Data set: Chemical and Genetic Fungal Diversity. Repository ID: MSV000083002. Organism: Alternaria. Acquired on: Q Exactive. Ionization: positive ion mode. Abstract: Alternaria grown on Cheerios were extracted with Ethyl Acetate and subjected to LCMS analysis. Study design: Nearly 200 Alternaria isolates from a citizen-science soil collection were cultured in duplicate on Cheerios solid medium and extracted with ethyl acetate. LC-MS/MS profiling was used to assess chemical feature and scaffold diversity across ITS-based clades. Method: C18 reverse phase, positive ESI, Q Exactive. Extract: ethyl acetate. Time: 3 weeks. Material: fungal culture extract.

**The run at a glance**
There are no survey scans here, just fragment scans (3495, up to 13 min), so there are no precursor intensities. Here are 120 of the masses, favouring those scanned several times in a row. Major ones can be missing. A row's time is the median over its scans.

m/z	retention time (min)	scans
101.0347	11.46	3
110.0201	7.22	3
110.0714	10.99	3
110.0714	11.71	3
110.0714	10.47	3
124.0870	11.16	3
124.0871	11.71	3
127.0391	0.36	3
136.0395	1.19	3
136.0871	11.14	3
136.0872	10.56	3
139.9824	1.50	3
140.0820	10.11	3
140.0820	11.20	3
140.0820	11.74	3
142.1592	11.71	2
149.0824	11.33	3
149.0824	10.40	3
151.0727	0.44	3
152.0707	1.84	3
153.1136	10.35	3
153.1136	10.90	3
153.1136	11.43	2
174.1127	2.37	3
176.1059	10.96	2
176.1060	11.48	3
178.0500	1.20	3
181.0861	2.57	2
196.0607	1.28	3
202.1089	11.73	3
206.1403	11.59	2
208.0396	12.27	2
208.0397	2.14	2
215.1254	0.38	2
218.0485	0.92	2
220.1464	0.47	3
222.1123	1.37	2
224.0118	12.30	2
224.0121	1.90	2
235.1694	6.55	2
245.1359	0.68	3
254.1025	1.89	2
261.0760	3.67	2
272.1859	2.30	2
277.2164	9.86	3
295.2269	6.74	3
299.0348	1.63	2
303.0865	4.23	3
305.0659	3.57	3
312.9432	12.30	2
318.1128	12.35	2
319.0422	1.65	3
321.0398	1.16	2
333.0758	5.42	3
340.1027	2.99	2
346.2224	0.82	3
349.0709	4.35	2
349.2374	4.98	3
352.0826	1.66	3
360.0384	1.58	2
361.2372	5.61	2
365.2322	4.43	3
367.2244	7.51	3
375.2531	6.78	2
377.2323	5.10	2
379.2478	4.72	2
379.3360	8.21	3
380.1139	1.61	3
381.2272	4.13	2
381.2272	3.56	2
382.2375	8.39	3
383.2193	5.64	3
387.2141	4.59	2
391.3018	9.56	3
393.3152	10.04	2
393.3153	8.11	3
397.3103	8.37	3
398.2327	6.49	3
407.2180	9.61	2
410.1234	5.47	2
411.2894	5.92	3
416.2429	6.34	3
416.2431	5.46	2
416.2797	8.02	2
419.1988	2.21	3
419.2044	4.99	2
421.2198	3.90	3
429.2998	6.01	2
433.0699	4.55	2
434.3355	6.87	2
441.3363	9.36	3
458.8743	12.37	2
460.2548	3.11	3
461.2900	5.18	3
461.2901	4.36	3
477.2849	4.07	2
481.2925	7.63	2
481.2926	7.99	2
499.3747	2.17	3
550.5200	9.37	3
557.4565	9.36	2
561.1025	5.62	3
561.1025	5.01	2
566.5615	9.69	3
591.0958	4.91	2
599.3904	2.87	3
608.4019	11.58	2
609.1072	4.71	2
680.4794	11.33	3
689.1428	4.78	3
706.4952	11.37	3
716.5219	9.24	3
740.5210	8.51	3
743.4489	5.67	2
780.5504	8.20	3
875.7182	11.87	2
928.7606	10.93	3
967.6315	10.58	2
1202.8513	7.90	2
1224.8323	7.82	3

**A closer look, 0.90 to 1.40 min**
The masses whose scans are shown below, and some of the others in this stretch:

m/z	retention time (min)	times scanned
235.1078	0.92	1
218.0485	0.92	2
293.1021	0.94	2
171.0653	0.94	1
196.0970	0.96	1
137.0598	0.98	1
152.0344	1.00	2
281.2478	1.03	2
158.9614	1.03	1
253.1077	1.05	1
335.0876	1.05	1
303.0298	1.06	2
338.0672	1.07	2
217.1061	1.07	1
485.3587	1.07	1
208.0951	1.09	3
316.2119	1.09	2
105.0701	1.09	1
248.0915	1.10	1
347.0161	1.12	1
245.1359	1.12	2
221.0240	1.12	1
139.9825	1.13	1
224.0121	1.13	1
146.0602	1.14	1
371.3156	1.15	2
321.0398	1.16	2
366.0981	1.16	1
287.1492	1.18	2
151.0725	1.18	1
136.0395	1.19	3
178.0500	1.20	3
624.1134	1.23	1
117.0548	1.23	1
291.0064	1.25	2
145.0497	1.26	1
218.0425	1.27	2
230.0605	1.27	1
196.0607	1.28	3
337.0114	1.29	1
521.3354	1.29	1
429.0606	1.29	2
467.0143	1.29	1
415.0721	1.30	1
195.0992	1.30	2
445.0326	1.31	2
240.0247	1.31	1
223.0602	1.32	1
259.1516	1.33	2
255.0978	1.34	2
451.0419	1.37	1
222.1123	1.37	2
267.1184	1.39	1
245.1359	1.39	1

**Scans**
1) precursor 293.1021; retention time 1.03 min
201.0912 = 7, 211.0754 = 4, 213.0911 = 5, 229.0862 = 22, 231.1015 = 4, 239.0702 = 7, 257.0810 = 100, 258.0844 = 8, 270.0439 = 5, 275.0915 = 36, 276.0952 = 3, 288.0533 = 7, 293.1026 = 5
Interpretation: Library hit: Altenuene; C15H16O6; [M+H]+; COc1cc(O)c2c(c1)C1=CC(O)C(O)CC1(C)OC2=O.

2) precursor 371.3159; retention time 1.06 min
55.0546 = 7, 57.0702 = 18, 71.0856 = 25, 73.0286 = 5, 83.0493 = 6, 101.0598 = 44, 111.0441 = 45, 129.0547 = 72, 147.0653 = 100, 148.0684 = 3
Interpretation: C22H42O4, seen as [M+H]+. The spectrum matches Di(2-ethylhexyl) adipate, CCCCC(CC)COC(=O)CCCCC(=O)OCC(CC)CCCC (MSI level 2).

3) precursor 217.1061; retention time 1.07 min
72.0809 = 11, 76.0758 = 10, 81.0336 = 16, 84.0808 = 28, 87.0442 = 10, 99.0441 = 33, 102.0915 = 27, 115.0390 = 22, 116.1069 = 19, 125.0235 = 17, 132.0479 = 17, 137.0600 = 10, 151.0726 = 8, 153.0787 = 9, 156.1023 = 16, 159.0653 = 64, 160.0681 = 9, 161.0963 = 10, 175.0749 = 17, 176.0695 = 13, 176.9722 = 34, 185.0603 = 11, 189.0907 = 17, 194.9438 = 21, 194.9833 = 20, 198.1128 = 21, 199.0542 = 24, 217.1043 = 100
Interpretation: By mass alone: 159.0653 C7H11O4+, 115.0390 C5H7O3+, 99.0441 C5H7O2+, 84.0808 C5H10N+, 81.0336 C5H5O+.

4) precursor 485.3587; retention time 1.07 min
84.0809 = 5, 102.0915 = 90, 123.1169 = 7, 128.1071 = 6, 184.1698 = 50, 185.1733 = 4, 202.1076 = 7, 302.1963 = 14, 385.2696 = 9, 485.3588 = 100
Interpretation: Fragments: 302.1963 C15H28NO5+, 184.1698 C11H22NO+, 102.0915 C5H12NO+. Likely formula C26H48N2O6 ([M+H]+, ion C26H49N2O6+).
Candidates for C26H48N2O6 [M+H]+, with the chance of each: 49% CC1(C)CC(OC(=O)CCC(=O)OC2CC(C)(C)N(CCO)C(C)(C)C2)CC(C)(C)N1CCO | 5% CCON1C(C)(C)CC(OC(=O)CCC(=O)OC2CC(C)(C)N(OCC)C(C)(C)C2)CC1(C)C | 46% other

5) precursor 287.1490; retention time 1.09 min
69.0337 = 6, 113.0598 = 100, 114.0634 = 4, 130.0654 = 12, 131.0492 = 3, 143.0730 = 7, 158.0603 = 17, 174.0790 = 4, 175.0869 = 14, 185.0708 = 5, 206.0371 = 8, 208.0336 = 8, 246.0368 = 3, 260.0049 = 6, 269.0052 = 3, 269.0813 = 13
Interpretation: Fragment formulas: 113.0598 C6H9O2+, 69.0337 C4H5O+. [M+H]+ of C14H22O6; best candidate, uncertain: C=C(C)C(=O)OCCOCCOCCOC(=O)C(=C)C.
Candidates for C14H22O6 [M+H]+, with the chance of each: 69% C=C(C)C(=O)OCCOCCOCCOC(=O)C(=C)C | 31% other

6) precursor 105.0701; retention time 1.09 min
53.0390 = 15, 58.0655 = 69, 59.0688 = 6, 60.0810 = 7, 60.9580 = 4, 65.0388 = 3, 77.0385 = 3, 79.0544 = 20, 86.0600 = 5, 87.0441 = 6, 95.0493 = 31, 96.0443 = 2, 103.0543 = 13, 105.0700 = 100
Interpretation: Composition C8H9+; not identified further. May be an in-source fragment.

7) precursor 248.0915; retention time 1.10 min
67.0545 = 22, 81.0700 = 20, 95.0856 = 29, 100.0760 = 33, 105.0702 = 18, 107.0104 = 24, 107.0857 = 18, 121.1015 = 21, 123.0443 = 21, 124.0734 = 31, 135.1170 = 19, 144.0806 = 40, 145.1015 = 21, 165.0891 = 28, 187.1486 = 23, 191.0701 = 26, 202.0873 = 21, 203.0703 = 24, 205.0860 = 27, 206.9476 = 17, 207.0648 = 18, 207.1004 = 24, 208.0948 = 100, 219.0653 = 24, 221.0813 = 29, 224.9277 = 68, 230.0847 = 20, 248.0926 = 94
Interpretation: Composition C13H14NO4+; not identified further. This scan alone may not settle the call.

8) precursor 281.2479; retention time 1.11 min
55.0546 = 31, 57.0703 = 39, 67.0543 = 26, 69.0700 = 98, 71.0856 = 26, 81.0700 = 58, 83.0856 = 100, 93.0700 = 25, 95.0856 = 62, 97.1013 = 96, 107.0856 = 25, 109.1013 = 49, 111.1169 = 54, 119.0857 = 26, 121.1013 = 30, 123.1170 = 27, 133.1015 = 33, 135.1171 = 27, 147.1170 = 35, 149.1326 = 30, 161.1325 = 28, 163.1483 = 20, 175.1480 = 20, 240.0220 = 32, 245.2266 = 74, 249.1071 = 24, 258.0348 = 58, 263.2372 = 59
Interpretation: Fragment formulas: 97.1013 C7H13+, 83.0856 C6H11+, 69.0700 C5H9+. Composition C18H33O2+; not identified further.

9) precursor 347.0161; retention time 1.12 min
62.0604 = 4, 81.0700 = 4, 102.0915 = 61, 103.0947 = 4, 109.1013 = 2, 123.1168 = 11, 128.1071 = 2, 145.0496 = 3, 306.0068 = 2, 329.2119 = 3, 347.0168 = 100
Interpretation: By mass alone: 145.0496 C6H9O4+, 123.1168 C9H15+, 102.0915 C5H12NO+, 81.0700 C6H9+, 62.0604 C2H8NO+.

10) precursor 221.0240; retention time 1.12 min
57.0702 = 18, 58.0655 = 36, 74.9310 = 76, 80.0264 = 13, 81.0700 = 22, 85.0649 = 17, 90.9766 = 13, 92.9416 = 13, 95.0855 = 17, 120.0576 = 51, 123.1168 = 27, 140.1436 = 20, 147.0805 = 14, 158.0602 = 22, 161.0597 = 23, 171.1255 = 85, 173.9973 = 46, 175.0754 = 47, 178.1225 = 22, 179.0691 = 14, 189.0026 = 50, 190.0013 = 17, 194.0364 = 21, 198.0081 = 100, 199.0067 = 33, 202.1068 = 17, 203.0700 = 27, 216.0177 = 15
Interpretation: Likely calcium adduct ion: CaC5H12N3O2Cl+.

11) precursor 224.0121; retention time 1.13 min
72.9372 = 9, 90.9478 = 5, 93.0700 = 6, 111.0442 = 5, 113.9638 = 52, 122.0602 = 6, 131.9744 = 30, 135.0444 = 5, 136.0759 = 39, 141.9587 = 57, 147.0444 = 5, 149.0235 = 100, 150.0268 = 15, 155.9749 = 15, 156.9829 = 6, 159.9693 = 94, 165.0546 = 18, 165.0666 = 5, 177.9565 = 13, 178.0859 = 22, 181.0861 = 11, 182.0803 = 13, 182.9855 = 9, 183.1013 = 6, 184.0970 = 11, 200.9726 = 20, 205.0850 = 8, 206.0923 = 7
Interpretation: Likely iron adduct ion: FeC7H10N3O2+.

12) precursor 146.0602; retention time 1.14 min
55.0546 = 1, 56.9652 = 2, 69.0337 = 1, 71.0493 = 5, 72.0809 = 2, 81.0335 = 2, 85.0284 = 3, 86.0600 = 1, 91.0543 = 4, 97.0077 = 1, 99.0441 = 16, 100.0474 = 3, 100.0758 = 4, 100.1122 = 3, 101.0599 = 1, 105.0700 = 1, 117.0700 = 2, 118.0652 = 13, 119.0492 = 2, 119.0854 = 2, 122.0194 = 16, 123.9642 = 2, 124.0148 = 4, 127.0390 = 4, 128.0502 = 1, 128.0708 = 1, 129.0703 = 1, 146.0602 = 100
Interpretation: Peaks explained: 118.0652 C8H8N+, 91.0543 C7H7+. Best ion formula, uncertain: C9H8NO+.

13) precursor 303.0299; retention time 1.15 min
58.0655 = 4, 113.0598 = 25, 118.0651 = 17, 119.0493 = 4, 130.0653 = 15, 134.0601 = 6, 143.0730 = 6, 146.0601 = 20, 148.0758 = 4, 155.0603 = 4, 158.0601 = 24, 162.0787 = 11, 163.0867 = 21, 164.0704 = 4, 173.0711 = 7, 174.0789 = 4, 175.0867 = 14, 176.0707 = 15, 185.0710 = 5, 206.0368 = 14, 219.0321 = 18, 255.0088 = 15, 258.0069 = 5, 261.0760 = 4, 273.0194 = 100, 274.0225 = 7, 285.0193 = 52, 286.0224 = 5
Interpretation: Likely formula C12H12Cl2N2O3 ([M+H]+, ion C12H13Cl2N2O3+).

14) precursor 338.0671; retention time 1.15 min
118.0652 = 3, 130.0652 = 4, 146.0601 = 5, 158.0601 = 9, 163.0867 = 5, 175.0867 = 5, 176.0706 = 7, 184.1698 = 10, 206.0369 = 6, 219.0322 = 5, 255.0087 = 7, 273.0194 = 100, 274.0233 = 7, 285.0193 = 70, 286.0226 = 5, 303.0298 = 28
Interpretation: Likely formula C12H14Cl2N2O4 ([M+NH4]+, ion C12H18Cl2N3O4+).
Candidates for C12H14Cl2N2O4 [M+NH4]+, with the chance of each: 18% NC(=O)c1ccc(C(O)C(CO)NC(=O)C(Cl)Cl)cc1 | 12% O=CNc1ccc(C(O)C(CO)NC(=O)C(Cl)Cl)cc1 (in silico) | 70% other

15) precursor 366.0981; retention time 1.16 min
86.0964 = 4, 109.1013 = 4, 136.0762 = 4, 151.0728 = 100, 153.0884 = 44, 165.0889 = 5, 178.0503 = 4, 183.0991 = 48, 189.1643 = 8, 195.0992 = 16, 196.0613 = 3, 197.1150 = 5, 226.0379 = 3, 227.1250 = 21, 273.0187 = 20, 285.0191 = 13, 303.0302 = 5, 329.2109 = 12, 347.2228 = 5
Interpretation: Ranked ion formulas (unconfirmed): C15H21NNaO6S+, score 0.14.

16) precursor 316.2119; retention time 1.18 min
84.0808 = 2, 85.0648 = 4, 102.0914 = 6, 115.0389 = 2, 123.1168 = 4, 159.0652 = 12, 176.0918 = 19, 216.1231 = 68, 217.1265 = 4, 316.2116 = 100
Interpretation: [M+H]+ of C16H29NO5; best candidate, uncertain: COC(=O)CCC(=O)OCCN1C(C)(C)CC(O)CC1(C)C.
Candidates for C16H29NO5 [M+H]+, with the chance of each: 66% COC(=O)CCC(=O)OCCN1C(C)(C)CC(O)CC1(C)C | 6% C=C(CC(=O)OC)OOCCN1C(C)(C)CC(O)CC1(C)C | 3% COC(=O)CCC(=O)OCCN1C(C)(C)CCC(O)C1(C)C | 25% other

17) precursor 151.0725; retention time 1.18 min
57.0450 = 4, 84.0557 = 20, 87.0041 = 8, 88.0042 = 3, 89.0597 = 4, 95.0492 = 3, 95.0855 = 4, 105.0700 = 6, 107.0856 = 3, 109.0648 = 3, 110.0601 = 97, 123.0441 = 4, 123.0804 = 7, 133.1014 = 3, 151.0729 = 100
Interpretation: By mass alone: 110.0601 C6H8NO+, 84.0557 C3H6N3+.

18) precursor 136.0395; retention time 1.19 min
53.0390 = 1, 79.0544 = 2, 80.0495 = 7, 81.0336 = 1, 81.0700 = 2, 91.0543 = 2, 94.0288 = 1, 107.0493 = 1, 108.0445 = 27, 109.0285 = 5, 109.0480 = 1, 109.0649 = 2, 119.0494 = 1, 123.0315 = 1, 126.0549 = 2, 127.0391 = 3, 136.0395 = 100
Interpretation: Composition C7H6NO2+; not identified further.

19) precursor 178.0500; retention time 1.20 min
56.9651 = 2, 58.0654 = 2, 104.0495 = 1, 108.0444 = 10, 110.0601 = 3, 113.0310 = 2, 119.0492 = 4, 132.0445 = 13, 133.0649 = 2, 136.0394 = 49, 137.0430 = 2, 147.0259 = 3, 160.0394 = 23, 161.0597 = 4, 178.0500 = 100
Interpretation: Fragments: 160.0394 C9H6NO2+, 136.0394 C7H6NO2+, 132.0445 C8H6NO+, 119.0492 C8H7O+, 108.0444 C6H6NO+. Composition C9H8NO3+; not identified further. May be an in-source fragment.

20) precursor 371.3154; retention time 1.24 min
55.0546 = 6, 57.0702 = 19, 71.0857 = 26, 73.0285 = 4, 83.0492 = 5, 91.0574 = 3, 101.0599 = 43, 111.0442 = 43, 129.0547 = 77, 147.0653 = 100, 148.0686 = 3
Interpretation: Neutral formula C22H42O4 ([M+H]+); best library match Di(2-ethylhexyl) adipate, SMILES CCCCC(CC)COC(=O)CCCCC(=O)OCC(CC)CCCC.

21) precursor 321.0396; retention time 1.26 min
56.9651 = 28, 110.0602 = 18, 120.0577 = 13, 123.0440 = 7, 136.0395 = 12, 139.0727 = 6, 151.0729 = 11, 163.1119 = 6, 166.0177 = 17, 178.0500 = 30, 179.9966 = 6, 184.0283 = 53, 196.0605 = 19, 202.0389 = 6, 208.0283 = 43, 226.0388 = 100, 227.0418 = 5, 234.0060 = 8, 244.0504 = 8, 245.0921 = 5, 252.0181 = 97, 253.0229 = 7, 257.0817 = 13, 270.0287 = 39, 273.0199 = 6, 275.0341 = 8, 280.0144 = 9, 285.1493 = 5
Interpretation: Likely metal adduct ion.

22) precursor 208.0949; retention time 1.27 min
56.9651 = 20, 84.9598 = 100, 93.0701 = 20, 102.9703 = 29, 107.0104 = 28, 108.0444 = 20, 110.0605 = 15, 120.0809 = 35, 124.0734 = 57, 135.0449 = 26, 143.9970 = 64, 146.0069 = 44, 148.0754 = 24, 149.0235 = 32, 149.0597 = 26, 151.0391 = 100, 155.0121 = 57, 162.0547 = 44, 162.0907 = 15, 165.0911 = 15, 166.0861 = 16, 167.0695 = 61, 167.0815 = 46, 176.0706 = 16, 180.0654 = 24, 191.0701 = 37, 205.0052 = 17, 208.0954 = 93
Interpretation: Composition C9H15NNaO3+; not identified further. This ion alone may not settle the call.

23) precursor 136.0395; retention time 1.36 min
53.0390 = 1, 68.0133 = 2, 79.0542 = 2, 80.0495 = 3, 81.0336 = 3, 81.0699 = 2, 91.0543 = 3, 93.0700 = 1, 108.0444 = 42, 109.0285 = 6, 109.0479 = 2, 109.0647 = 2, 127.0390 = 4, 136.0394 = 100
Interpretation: Composition C7H6NO2+; not identified further.

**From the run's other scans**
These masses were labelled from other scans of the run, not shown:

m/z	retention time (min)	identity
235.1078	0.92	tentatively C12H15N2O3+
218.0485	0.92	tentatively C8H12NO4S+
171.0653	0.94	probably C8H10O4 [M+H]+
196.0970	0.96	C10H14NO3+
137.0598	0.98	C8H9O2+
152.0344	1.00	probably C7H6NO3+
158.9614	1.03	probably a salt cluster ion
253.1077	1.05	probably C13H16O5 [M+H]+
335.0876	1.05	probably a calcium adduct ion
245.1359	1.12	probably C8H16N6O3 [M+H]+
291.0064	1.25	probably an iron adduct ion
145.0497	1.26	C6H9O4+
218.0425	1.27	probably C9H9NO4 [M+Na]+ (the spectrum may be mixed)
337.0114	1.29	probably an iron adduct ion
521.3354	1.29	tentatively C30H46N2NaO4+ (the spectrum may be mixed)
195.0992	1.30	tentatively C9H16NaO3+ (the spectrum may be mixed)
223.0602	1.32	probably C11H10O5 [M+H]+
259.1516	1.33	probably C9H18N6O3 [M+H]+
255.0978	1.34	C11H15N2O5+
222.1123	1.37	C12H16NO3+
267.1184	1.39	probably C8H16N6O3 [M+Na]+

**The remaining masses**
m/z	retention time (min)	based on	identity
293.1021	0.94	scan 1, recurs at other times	putatively Altenuene, C15H16O6 [M+H]+ (perhaps background, or a peak's tail)
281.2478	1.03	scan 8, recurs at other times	C18H33O2+ (perhaps background, or a peak's tail)
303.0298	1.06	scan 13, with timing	probably [M+H-H2O]+ of the molecule that gives 338.0672 (C12H14Cl2N2O4)
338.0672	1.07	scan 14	probably C12H14Cl2N2O4 [M+NH4]+
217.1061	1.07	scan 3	unassigned
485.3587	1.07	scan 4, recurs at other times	probably C26H48N2O6 [M+H]+ (perhaps background, or a peak's tail)
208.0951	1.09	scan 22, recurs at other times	probably C9H15NNaO3+ (perhaps background, or a peak's tail)
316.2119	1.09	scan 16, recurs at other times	tentatively COC(=O)CCC(=O)OCCN1C(C)(C)CC(O)CC1(C)C, C16H29NO5 [M+H]+, usually a lab contaminant (perhaps background, or a peak's tail)
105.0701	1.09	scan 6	probably C8H9+
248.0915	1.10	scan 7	probably C13H14NO4+
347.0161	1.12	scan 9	unassigned
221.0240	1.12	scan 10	probably a calcium adduct ion
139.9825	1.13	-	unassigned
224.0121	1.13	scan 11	probably an iron adduct ion
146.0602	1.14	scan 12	tentatively C9H8NO+
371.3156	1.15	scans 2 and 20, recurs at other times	putatively Di(2-ethylhexyl) adipate, C22H42O4 [M+H]+, usually a lab contaminant (perhaps background, or a peak's tail)
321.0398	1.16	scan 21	probably a metal adduct ion
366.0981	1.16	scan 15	unassigned
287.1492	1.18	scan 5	tentatively C=C(C)C(=O)OCCOCCOCCOC(=O)C(=C)C, C14H22O6 [M+H]+, usually a lab contaminant
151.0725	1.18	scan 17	unassigned
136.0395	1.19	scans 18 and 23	C7H6NO2+
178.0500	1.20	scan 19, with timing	probably [M+H-H2O]+ of the molecule that gives 218.0425 (C9H9NO4)
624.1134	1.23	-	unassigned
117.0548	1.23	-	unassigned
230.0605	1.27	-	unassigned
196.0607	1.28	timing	probably [M+H]+ of the molecule that gives 218.0425 (C9H9NO4)
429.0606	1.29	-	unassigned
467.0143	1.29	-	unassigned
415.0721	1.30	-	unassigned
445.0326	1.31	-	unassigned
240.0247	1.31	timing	probably [M+2Na-H]+ of the molecule that gives 218.0425 (C9H9NO4)
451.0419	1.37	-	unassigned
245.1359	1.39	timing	probably [M+H]+ of the molecule that gives 267.1184 (C8H16N6O3)

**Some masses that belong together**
- At 1.07 min, 2 masses probably come from one molecule, C12H14Cl2N2O4: 338.0672 [M+NH4]+ and 303.0298 [M+H-H2O]+.
- At 1.27 min, 4 masses probably come from one molecule, C9H9NO4: 218.0425 [M+Na]+, 196.0607 [M+H]+, 178.0500 [M+H-H2O]+ and 240.0247 [M+2Na-H]+.
- At 1.39 min, 2 masses probably come from one molecule, C8H16N6O3: 267.1184 [M+Na]+ and 245.1359 [M+H]+.